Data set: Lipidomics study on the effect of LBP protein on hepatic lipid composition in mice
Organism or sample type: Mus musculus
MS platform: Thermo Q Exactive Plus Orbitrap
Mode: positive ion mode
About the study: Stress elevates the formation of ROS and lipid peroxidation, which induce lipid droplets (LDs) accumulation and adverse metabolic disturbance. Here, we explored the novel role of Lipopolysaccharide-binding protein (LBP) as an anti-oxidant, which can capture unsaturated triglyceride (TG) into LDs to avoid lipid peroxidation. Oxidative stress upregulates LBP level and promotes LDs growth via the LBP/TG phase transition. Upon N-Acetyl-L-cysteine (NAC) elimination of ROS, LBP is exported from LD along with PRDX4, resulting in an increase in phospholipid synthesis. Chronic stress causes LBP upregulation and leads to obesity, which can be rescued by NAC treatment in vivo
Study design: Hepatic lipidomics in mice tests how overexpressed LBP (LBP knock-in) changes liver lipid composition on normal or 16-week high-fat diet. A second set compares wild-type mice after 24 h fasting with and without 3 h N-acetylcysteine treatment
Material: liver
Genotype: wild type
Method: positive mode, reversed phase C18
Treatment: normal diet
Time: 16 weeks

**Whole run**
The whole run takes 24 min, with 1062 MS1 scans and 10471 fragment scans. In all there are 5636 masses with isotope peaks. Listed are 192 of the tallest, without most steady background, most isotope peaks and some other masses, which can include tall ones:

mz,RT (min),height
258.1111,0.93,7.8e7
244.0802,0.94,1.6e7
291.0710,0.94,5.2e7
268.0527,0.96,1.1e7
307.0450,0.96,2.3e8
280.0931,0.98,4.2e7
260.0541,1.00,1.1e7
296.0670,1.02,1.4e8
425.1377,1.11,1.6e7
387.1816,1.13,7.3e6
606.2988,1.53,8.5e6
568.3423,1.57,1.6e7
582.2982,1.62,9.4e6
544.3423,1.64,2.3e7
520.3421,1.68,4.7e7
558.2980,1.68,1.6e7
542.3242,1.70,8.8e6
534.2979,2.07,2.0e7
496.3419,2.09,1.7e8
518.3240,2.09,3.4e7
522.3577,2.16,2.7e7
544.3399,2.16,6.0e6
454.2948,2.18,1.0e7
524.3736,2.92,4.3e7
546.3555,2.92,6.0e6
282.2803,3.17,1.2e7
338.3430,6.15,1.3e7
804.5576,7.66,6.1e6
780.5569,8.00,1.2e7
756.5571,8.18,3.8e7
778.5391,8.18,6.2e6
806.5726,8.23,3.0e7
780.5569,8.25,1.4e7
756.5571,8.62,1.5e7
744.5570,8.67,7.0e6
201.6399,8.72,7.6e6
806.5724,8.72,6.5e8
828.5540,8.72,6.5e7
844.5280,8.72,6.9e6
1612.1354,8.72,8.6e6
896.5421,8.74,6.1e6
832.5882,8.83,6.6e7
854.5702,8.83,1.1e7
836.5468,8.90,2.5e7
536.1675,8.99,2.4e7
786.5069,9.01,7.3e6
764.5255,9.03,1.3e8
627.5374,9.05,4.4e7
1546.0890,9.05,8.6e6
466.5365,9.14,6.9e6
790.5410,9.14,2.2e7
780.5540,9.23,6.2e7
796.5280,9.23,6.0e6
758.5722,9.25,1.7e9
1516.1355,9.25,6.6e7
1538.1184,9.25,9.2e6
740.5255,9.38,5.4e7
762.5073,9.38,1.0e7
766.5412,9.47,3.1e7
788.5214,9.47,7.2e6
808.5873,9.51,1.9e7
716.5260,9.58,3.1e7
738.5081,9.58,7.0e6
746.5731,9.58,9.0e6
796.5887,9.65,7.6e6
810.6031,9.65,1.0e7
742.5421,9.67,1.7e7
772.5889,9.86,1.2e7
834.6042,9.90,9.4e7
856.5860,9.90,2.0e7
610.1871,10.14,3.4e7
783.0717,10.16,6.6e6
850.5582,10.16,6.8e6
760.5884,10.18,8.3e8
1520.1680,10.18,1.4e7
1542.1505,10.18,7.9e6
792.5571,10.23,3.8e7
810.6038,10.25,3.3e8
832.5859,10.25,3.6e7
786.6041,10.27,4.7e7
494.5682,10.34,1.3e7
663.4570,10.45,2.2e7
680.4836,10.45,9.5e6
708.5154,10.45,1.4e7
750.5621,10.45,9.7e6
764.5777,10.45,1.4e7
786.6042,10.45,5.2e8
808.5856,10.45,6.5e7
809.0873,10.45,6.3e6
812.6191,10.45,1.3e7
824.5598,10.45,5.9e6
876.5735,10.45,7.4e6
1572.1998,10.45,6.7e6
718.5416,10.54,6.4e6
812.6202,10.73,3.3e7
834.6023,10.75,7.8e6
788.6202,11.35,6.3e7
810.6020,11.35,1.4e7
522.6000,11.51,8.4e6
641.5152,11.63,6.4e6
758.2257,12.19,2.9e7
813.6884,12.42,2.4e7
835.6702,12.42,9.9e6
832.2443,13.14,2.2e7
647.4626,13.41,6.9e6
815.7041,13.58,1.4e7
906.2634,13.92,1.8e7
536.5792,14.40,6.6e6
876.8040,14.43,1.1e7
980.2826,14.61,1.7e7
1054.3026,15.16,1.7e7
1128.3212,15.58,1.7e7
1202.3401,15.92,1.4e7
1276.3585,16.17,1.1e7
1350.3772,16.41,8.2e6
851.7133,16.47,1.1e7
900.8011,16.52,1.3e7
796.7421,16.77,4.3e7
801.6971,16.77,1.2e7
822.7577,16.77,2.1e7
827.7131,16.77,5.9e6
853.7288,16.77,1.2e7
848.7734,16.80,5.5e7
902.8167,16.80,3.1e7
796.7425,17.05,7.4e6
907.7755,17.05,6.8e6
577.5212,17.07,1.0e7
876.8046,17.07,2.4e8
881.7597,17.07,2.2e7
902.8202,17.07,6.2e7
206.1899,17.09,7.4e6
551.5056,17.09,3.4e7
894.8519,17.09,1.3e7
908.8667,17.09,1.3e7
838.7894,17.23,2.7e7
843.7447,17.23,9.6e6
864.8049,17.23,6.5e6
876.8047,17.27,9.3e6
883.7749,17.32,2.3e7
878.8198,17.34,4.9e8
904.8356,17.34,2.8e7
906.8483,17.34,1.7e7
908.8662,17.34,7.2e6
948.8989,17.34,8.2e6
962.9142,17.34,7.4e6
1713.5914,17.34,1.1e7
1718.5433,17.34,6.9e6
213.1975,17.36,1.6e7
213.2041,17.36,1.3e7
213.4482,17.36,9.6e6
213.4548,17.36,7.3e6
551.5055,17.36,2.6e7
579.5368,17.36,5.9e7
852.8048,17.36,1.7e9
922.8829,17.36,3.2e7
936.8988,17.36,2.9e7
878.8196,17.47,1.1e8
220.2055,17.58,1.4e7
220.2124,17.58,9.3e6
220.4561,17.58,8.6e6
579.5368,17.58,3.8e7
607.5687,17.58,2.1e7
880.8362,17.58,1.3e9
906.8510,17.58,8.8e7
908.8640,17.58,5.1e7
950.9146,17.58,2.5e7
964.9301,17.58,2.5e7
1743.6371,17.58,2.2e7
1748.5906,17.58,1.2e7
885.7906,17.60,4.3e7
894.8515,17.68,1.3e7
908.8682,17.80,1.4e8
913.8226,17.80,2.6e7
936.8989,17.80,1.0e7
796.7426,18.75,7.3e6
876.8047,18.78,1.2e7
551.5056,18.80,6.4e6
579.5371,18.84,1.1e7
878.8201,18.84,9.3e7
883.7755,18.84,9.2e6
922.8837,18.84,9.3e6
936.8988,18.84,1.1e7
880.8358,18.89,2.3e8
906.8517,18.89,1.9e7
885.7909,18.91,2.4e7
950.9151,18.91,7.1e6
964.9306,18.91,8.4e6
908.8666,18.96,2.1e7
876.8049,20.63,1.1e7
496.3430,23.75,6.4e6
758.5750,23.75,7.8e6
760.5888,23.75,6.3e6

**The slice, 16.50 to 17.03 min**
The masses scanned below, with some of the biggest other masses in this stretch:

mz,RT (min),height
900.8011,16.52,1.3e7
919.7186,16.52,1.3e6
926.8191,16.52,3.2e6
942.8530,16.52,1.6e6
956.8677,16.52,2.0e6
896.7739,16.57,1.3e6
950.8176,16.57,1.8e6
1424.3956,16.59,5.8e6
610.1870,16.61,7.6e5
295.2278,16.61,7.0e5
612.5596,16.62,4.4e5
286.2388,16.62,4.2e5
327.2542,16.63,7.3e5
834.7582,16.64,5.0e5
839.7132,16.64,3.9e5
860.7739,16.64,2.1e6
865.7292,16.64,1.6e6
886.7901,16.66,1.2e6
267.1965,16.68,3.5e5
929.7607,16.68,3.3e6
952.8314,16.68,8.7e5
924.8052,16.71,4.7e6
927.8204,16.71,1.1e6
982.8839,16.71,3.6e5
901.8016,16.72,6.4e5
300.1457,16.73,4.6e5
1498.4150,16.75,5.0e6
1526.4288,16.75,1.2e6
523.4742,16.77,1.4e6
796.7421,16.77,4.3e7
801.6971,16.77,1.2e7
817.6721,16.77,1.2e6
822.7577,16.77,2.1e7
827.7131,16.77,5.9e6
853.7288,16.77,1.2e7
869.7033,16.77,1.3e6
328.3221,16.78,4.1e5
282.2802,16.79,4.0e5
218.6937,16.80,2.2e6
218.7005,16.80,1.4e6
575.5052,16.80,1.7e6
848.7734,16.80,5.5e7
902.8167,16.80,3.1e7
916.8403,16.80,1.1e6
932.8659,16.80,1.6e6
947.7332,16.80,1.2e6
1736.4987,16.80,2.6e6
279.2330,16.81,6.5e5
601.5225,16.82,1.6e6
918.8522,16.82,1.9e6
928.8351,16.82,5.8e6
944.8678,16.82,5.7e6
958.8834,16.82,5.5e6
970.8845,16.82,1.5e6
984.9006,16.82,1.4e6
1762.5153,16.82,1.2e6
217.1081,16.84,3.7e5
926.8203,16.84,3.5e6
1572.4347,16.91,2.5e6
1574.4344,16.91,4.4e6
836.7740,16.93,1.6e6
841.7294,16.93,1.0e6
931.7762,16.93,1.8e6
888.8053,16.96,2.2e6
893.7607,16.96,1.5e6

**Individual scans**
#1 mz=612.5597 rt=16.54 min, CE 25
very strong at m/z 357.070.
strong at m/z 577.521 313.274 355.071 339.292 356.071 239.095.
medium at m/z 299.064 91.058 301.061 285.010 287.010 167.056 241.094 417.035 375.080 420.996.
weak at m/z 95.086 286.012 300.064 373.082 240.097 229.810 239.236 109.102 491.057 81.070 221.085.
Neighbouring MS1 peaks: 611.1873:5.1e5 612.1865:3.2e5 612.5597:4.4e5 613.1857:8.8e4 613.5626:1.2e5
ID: Composition C37H74NO5+; not identified further. Some main peaks are unassigned, so the spectrum may be mixed.

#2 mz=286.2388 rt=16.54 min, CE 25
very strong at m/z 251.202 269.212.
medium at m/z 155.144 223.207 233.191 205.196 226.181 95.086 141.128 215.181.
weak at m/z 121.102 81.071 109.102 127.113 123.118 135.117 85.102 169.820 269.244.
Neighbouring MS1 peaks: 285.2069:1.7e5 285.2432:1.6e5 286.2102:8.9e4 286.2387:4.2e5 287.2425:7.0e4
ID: C16H32NO3+; most likely C16H28O3 as [M+NH4]+. No structure assigned.

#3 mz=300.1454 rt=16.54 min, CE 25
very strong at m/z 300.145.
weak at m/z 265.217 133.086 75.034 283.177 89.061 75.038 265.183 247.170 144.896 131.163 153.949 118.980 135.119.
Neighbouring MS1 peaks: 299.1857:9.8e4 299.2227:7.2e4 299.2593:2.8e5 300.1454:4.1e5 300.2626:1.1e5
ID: Ion formula probably C14H22NO6+. This spectrum alone may not be enough to confirm it.

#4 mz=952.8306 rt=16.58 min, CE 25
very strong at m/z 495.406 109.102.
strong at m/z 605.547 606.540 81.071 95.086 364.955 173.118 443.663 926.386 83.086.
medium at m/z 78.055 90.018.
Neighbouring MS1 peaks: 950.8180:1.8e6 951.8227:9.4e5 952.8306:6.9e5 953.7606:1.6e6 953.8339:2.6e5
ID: Ion formula probably C61H108NO6+. What was isolated is the M+2 isotope of that ion.

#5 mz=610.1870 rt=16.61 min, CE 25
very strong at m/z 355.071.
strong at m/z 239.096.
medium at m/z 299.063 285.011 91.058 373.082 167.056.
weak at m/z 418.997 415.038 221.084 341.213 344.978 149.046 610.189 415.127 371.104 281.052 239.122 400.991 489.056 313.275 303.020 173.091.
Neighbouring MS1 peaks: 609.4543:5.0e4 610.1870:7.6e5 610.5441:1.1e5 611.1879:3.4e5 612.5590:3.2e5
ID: Reads as siloxane background ion.

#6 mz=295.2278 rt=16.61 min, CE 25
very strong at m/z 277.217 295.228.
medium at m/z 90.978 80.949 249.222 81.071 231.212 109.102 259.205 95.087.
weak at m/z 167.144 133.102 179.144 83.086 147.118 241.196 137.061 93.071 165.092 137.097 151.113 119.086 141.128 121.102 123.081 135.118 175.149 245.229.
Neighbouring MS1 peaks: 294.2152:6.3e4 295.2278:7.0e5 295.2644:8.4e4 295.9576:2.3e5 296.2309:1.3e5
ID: C18H31O3+; most likely C18H30O3 as [M+H]+. No structure assigned.

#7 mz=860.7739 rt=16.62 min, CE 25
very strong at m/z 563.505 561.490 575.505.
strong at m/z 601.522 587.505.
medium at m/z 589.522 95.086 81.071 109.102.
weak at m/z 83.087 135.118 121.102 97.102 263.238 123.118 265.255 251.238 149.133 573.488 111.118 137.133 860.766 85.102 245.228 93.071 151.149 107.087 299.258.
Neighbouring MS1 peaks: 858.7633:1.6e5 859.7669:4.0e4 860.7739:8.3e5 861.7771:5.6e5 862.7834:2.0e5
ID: triacylglycerol; TG 51:3; C54H98O6; [M+NH4]+. Sum composition; the individual chains are not resolved.
Annotated peaks: 601.522: C39H69O4+; 589.522: C38H69O4+; 265.255: C18H33O+; 149.133: C11H17+; 137.133: C10H17+; 135.118: C10H15+; 123.118: C9H15+; 121.102: C9H13+; 111.118: C8H15+; 109.102: C8H13+; 97.102: C7H13+; 95.086: C7H11+; 85.102: C6H13+; 83.087: C6H11+; 81.071: C6H9+

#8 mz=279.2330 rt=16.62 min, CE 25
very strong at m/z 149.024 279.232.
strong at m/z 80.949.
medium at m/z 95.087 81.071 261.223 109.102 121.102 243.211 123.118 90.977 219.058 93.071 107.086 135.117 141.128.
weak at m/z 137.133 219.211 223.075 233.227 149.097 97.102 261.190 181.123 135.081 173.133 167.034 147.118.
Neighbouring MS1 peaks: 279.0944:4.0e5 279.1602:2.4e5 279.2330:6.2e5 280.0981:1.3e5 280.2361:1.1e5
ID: Composition C18H31O2+; not identified further. May be an in-source fragment. The spectrum may be mixed.

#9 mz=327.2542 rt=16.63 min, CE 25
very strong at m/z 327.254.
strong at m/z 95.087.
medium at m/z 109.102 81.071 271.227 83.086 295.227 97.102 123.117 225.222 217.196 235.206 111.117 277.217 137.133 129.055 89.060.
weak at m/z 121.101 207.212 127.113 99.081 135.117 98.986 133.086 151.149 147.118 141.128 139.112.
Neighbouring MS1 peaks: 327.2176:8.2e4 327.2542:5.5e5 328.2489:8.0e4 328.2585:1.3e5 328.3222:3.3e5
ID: Formula candidates: C19H35O4+, score 0.90. If right, neutral C19H34O4, [M+H]+. Assuming C19H35O4+: peaks explained: 207.212 C15H27+, 151.149 C11H19+, 147.118 C11H15+, 141.128 C9H17O+, 139.112 C9H15O+, 137.133 C10H17+, 135.117 C10H15+, 129.055 C6H9O3+, 127.113 C8H15O+, 123.117 C9H15+, 121.101 C9H13+, 111.117 C8H15+, 109.102 C8H13+, 99.081 C6H11O+, 97.102 C7H13+, 95.087 C7H11+, 83.086 C6H11+, 81.071 C6H9+. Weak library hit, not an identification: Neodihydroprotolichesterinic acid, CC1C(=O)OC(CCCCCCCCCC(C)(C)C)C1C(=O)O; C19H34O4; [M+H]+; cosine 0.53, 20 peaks. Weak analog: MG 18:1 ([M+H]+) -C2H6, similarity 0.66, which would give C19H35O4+.

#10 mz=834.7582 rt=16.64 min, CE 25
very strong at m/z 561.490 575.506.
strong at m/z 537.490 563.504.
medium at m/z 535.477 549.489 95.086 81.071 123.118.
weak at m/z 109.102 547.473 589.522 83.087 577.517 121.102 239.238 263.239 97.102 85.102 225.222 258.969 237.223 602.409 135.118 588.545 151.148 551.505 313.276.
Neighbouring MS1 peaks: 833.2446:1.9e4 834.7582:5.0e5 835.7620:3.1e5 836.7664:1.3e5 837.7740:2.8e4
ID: triacylglycerol; TG 49:2; C52H96O6; [M+NH4]+.
Annotated peaks: 589.522: C38H69O4+; 535.477: C34H63O4+; 263.239: C18H31O+; 239.238: C16H31O+; 225.222: C15H29O+; 123.118: C9H15+; 121.102: C9H13+; 109.102: C8H13+; 97.102: C7H13+; 95.086: C7H11+; 85.102: C6H13+; 83.087: C6H11+; 81.071: C6H9+

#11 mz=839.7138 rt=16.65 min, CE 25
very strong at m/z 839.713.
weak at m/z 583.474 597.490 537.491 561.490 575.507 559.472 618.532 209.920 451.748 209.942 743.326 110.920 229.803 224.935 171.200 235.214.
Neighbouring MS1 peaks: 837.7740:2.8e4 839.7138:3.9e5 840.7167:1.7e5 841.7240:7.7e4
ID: Appears at about the same time as scan 10, and the two masses fit one molecule, C52H96O6, as [M+NH4]+ there and [M+Na]+ here. That would make the ion C52H96NaO6+.
Annotated peaks: 839.713: C52H96NaO6+ (precursor); 597.490: C37H66NaO4+; 583.474: C36H64NaO4+; 561.490: C34H66NaO4+

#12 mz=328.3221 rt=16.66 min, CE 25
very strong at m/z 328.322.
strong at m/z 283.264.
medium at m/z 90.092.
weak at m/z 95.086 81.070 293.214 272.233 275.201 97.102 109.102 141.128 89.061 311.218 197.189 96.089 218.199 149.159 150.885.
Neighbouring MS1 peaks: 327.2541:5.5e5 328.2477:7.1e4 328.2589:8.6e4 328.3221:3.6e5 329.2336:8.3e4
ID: Ion formula probably C20H42NO2+. This spectrum alone may not be enough to confirm it.

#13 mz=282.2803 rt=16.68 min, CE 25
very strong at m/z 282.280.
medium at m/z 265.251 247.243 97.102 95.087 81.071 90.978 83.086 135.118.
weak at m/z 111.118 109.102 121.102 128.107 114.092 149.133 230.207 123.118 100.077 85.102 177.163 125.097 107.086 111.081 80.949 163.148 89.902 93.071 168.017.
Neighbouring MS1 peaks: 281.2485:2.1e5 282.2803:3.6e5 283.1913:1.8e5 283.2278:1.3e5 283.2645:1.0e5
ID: Composition C18H36NO+; not identified further.
Annotated peaks: 282.280: C18H36NO+ (precursor); 247.243: C18H31+; 149.133: C11H17+; 135.118: C10H15+; 128.107: C7H14NO+; 125.097: C8H13O+; 123.118: C9H15+; 121.102: C9H13+; 114.092: C6H12NO+; 111.118: C8H15+; 111.081: C7H11O+; 109.102: C8H13+; 107.086: C8H11+; 100.077: C5H10NO+; 97.102: C7H13+; 95.087: C7H11+; 93.071: C7H9+; 85.102: C6H13+; 83.086: C6H11+; 81.071: C6H9+

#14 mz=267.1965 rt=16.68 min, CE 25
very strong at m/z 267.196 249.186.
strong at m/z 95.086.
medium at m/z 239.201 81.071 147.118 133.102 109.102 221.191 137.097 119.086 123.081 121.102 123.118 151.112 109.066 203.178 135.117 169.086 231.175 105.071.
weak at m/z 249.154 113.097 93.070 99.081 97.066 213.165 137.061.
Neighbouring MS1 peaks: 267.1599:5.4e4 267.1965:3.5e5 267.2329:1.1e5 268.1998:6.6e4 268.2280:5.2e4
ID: Mass differences fit CH2O2 to 221.191, 3 H2O to 213.165. Small ions: 147.118 C11H15+, 133.102 C10H13+, 123.118 C9H15+, 123.081 C8H11O+, 121.102 C9H13+, 119.086 C9H11+, 109.102 C8H13+, 109.066 C7H9O+, 105.071 C8H9+, 99.081 C6H11O+, 97.066 C6H9O+, 95.086 C7H11+, 93.070 C7H9+, 81.071 C6H9+.

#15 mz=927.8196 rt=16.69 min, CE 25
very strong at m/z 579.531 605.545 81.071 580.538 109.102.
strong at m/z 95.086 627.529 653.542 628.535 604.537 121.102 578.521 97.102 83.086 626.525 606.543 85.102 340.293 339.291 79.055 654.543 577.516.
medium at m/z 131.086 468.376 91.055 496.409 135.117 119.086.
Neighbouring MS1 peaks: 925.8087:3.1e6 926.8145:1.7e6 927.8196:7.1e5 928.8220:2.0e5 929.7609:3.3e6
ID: Small ions: 121.102 C9H13+, 119.086 C9H11+, 109.102 C8H13+, 97.102 C7H13+, 95.086 C7H11+, 91.055 C7H7+, 85.102 C6H13+, 83.086 C6H11+, 81.071 C6H9+, 79.055 C6H7+. Often a marker: 91.055 (benzyl or tropylium); isomers are possible. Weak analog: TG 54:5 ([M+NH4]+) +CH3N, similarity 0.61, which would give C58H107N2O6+.

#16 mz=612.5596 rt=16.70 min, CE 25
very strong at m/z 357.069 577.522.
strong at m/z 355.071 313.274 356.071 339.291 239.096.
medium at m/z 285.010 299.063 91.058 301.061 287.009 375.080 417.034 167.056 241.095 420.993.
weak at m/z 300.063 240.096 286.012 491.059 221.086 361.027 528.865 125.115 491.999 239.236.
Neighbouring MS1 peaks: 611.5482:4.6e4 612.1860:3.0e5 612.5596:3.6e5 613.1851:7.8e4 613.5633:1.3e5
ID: Composition C37H74NO5+; not identified further. Some main peaks are unassigned, so the spectrum may be mixed.

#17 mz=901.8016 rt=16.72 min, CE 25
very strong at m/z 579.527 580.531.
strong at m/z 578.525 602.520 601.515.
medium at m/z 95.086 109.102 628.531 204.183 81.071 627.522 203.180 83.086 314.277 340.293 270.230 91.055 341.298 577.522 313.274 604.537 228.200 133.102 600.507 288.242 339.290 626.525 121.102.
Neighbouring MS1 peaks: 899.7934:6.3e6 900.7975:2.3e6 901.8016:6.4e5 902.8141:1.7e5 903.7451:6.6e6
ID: Composition C56H105N2O6+; not identified further. Another ion of the same compound would help confirm this.

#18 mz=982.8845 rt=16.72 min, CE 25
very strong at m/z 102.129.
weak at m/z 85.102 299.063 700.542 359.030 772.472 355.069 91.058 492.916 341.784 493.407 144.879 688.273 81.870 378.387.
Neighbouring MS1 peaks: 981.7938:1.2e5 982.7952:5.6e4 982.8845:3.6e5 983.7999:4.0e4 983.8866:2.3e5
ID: Ion formula probably C63H116NO6+. A better scan would help confirm this.
Annotated peaks: 85.102: C6H13+

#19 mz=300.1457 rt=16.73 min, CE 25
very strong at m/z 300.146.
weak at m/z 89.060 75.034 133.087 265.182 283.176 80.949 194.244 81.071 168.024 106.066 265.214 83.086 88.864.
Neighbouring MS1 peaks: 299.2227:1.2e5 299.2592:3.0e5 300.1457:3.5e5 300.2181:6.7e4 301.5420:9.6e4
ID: Ion formula probably C14H22NO6+. This spectrum alone may not be enough to confirm it.

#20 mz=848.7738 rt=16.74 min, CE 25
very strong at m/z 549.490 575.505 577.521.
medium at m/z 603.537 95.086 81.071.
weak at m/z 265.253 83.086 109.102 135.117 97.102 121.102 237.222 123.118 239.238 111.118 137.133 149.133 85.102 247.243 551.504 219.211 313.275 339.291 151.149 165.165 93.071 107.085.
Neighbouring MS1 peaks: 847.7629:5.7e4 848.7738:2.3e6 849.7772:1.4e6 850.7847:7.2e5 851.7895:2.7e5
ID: Lipid: TG 50:2 (C53H98O6, [M+NH4]+).
Annotated peaks: 237.222: C16H29O+; 135.117: C10H15+; 123.118: C9H15+; 121.102: C9H13+; 109.102: C8H13+; 97.102: C7H13+; 95.086: C7H11+; 83.086: C6H11+; 81.071: C6H9+

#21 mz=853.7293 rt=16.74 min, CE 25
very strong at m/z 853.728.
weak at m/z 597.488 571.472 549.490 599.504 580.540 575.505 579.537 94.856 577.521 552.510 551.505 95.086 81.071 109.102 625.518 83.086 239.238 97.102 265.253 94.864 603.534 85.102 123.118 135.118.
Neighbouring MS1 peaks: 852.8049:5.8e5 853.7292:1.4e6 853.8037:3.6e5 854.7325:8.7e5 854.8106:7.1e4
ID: Comes out with scan 20, and the two masses fit one molecule, C53H98O6, as [M+NH4]+ there and [M+Na]+ here. So this ion is probably C53H98NaO6+.

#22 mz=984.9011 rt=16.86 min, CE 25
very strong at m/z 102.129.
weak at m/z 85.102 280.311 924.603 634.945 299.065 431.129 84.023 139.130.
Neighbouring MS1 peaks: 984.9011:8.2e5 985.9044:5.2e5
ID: Ion formula probably C63H118NO6+.
Annotated peaks: 85.102: C6H13+

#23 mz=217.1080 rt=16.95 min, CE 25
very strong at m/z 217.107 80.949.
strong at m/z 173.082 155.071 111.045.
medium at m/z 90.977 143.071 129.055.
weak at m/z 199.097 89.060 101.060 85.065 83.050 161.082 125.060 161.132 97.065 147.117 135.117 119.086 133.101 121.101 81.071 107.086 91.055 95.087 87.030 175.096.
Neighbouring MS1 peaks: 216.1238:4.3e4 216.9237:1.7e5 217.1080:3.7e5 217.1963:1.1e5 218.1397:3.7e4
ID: Small ions: 129.055 C6H9O3+, 125.060 C7H9O2+, 111.045 C6H7O2+, 89.060 C4H9O2+, 85.065 C5H9O+, 83.050 C5H7O+. The spectrum may be mixed.

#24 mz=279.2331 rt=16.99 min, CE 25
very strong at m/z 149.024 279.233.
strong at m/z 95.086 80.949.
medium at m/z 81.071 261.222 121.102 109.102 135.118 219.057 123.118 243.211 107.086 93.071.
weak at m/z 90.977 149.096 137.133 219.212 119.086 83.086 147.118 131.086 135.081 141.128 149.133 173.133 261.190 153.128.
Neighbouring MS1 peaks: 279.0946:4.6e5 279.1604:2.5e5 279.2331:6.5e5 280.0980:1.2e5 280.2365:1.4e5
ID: Composition C18H31O2+; not identified further. The spectrum may be mixed.

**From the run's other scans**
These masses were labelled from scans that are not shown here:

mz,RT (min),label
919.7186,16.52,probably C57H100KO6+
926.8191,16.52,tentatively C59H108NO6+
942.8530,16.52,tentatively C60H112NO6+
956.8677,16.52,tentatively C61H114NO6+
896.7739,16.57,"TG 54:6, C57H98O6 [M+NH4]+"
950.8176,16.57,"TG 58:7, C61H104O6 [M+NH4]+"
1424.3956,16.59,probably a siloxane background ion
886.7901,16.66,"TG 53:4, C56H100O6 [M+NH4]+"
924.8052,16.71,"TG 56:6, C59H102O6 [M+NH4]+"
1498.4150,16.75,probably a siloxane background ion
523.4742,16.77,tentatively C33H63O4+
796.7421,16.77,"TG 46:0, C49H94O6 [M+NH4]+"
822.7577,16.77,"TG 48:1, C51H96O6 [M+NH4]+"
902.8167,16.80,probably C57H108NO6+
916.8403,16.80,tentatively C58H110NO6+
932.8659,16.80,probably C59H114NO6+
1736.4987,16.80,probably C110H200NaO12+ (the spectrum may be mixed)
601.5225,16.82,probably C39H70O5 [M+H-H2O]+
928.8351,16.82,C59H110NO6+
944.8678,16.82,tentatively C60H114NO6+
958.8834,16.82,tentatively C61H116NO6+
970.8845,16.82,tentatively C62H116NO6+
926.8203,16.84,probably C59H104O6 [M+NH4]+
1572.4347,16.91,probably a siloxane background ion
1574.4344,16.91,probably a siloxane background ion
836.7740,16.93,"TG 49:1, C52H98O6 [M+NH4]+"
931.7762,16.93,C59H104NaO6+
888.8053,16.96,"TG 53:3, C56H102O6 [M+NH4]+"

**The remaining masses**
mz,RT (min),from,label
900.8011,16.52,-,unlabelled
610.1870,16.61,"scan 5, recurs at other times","probably a siloxane background ion (perhaps background, or a peak's tail)"
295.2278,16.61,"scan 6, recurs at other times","probably C18H30O3 [M+H]+ (perhaps background, or a peak's tail)"
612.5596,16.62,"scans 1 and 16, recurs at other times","probably C37H74NO5+ (the spectrum may be mixed) (perhaps background, or a peak's tail)"
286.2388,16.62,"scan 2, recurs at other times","probably C16H28O3 [M+NH4]+ (perhaps background, or a peak's tail)"
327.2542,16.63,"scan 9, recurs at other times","unlabelled (perhaps background, or a peak's tail)"
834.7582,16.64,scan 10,"TG 49:2, C52H96O6 [M+NH4]+"
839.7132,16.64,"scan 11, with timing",probably [M+Na]+ of the molecule that gives 834.7582 (TG 49:2)
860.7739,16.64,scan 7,"TG 51:3, C54H98O6 [M+NH4]+"
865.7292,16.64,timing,probably [M+Na]+ of the molecule that gives 860.7739 (TG 51:3)
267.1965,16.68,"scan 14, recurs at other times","unlabelled (perhaps background, or a peak's tail)"
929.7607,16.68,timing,probably [M+Na]+ of the molecule that gives 924.8052 (TG 56:6)
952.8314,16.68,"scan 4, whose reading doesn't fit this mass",unlabelled
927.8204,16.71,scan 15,unlabelled
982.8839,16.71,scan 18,tentatively C63H116NO6+
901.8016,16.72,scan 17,probably C56H105N2O6+
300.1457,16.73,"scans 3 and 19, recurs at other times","tentatively C14H22NO6+ (perhaps background, or a peak's tail)"
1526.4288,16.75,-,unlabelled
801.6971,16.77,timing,probably [M+Na]+ of the molecule that gives 796.7421 (TG 46:0)
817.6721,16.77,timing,probably [M+K]+ of the molecule that gives 796.7421 (TG 46:0)
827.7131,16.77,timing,probably [M+Na]+ of the molecule that gives 822.7577 (TG 48:1)
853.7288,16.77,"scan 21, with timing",probably [M+Na]+ of the molecule that gives 848.7734 (TG 50:2)
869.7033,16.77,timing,probably [M+K]+ of the molecule that gives 848.7734 (TG 50:2)
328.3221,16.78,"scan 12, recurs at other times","tentatively C20H42NO2+ (perhaps background, or a peak's tail)"
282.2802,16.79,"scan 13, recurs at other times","C18H36NO+ (perhaps background, or a peak's tail)"
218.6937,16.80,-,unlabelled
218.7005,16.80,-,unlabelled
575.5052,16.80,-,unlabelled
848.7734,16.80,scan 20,"TG 50:2, C53H98O6 [M+NH4]+"
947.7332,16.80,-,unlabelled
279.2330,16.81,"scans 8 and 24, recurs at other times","probably C18H31O2+ (the spectrum may be mixed) (perhaps background, or a peak's tail)"
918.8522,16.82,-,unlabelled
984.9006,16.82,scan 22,tentatively C63H118NO6+
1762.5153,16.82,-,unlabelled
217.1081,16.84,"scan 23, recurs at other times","unlabelled (perhaps background, or a peak's tail)"
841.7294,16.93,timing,probably [M+Na]+ of the molecule that gives 836.7740 (TG 49:1)
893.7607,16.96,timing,probably [M+Na]+ of the molecule that gives 888.8053 (TG 53:3)

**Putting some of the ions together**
- At 16.64 min, 2 masses probably come from one molecule, TG 51:3 (C54H98O6): 860.7739 [M+NH4]+ and 865.7292 [M+Na]+.
- At 16.64 min, 2 masses probably come from one molecule, TG 49:2 (C52H96O6): 834.7582 [M+NH4]+ and 839.7132 [M+Na]+.
- At 16.71 min, 2 masses probably come from one molecule, TG 56:6 (C59H102O6): 924.8052 [M+NH4]+ and 929.7607 [M+Na]+.
- At 16.77 min, 3 masses probably come from one molecule, TG 46:0 (C49H94O6): 796.7421 [M+NH4]+, 801.6971 [M+Na]+ and 817.6721 [M+K]+.
- At 16.77 min, 2 masses probably come from one molecule, TG 48:1 (C51H96O6): 822.7577 [M+NH4]+ and 827.7131 [M+Na]+.
- At 16.80 min, 3 masses probably come from one molecule, TG 50:2 (C53H98O6): 848.7734 [M+NH4]+, 853.7288 [M+Na]+ and 869.7033 [M+K]+.
- At 16.93 min, 2 masses probably come from one molecule, TG 49:1 (C52H98O6): 836.7740 [M+NH4]+ and 841.7294 [M+Na]+.
- At 16.96 min, 2 masses probably come from one molecule, TG 53:3 (C56H102O6): 888.8053 [M+NH4]+ and 893.7607 [M+Na]+.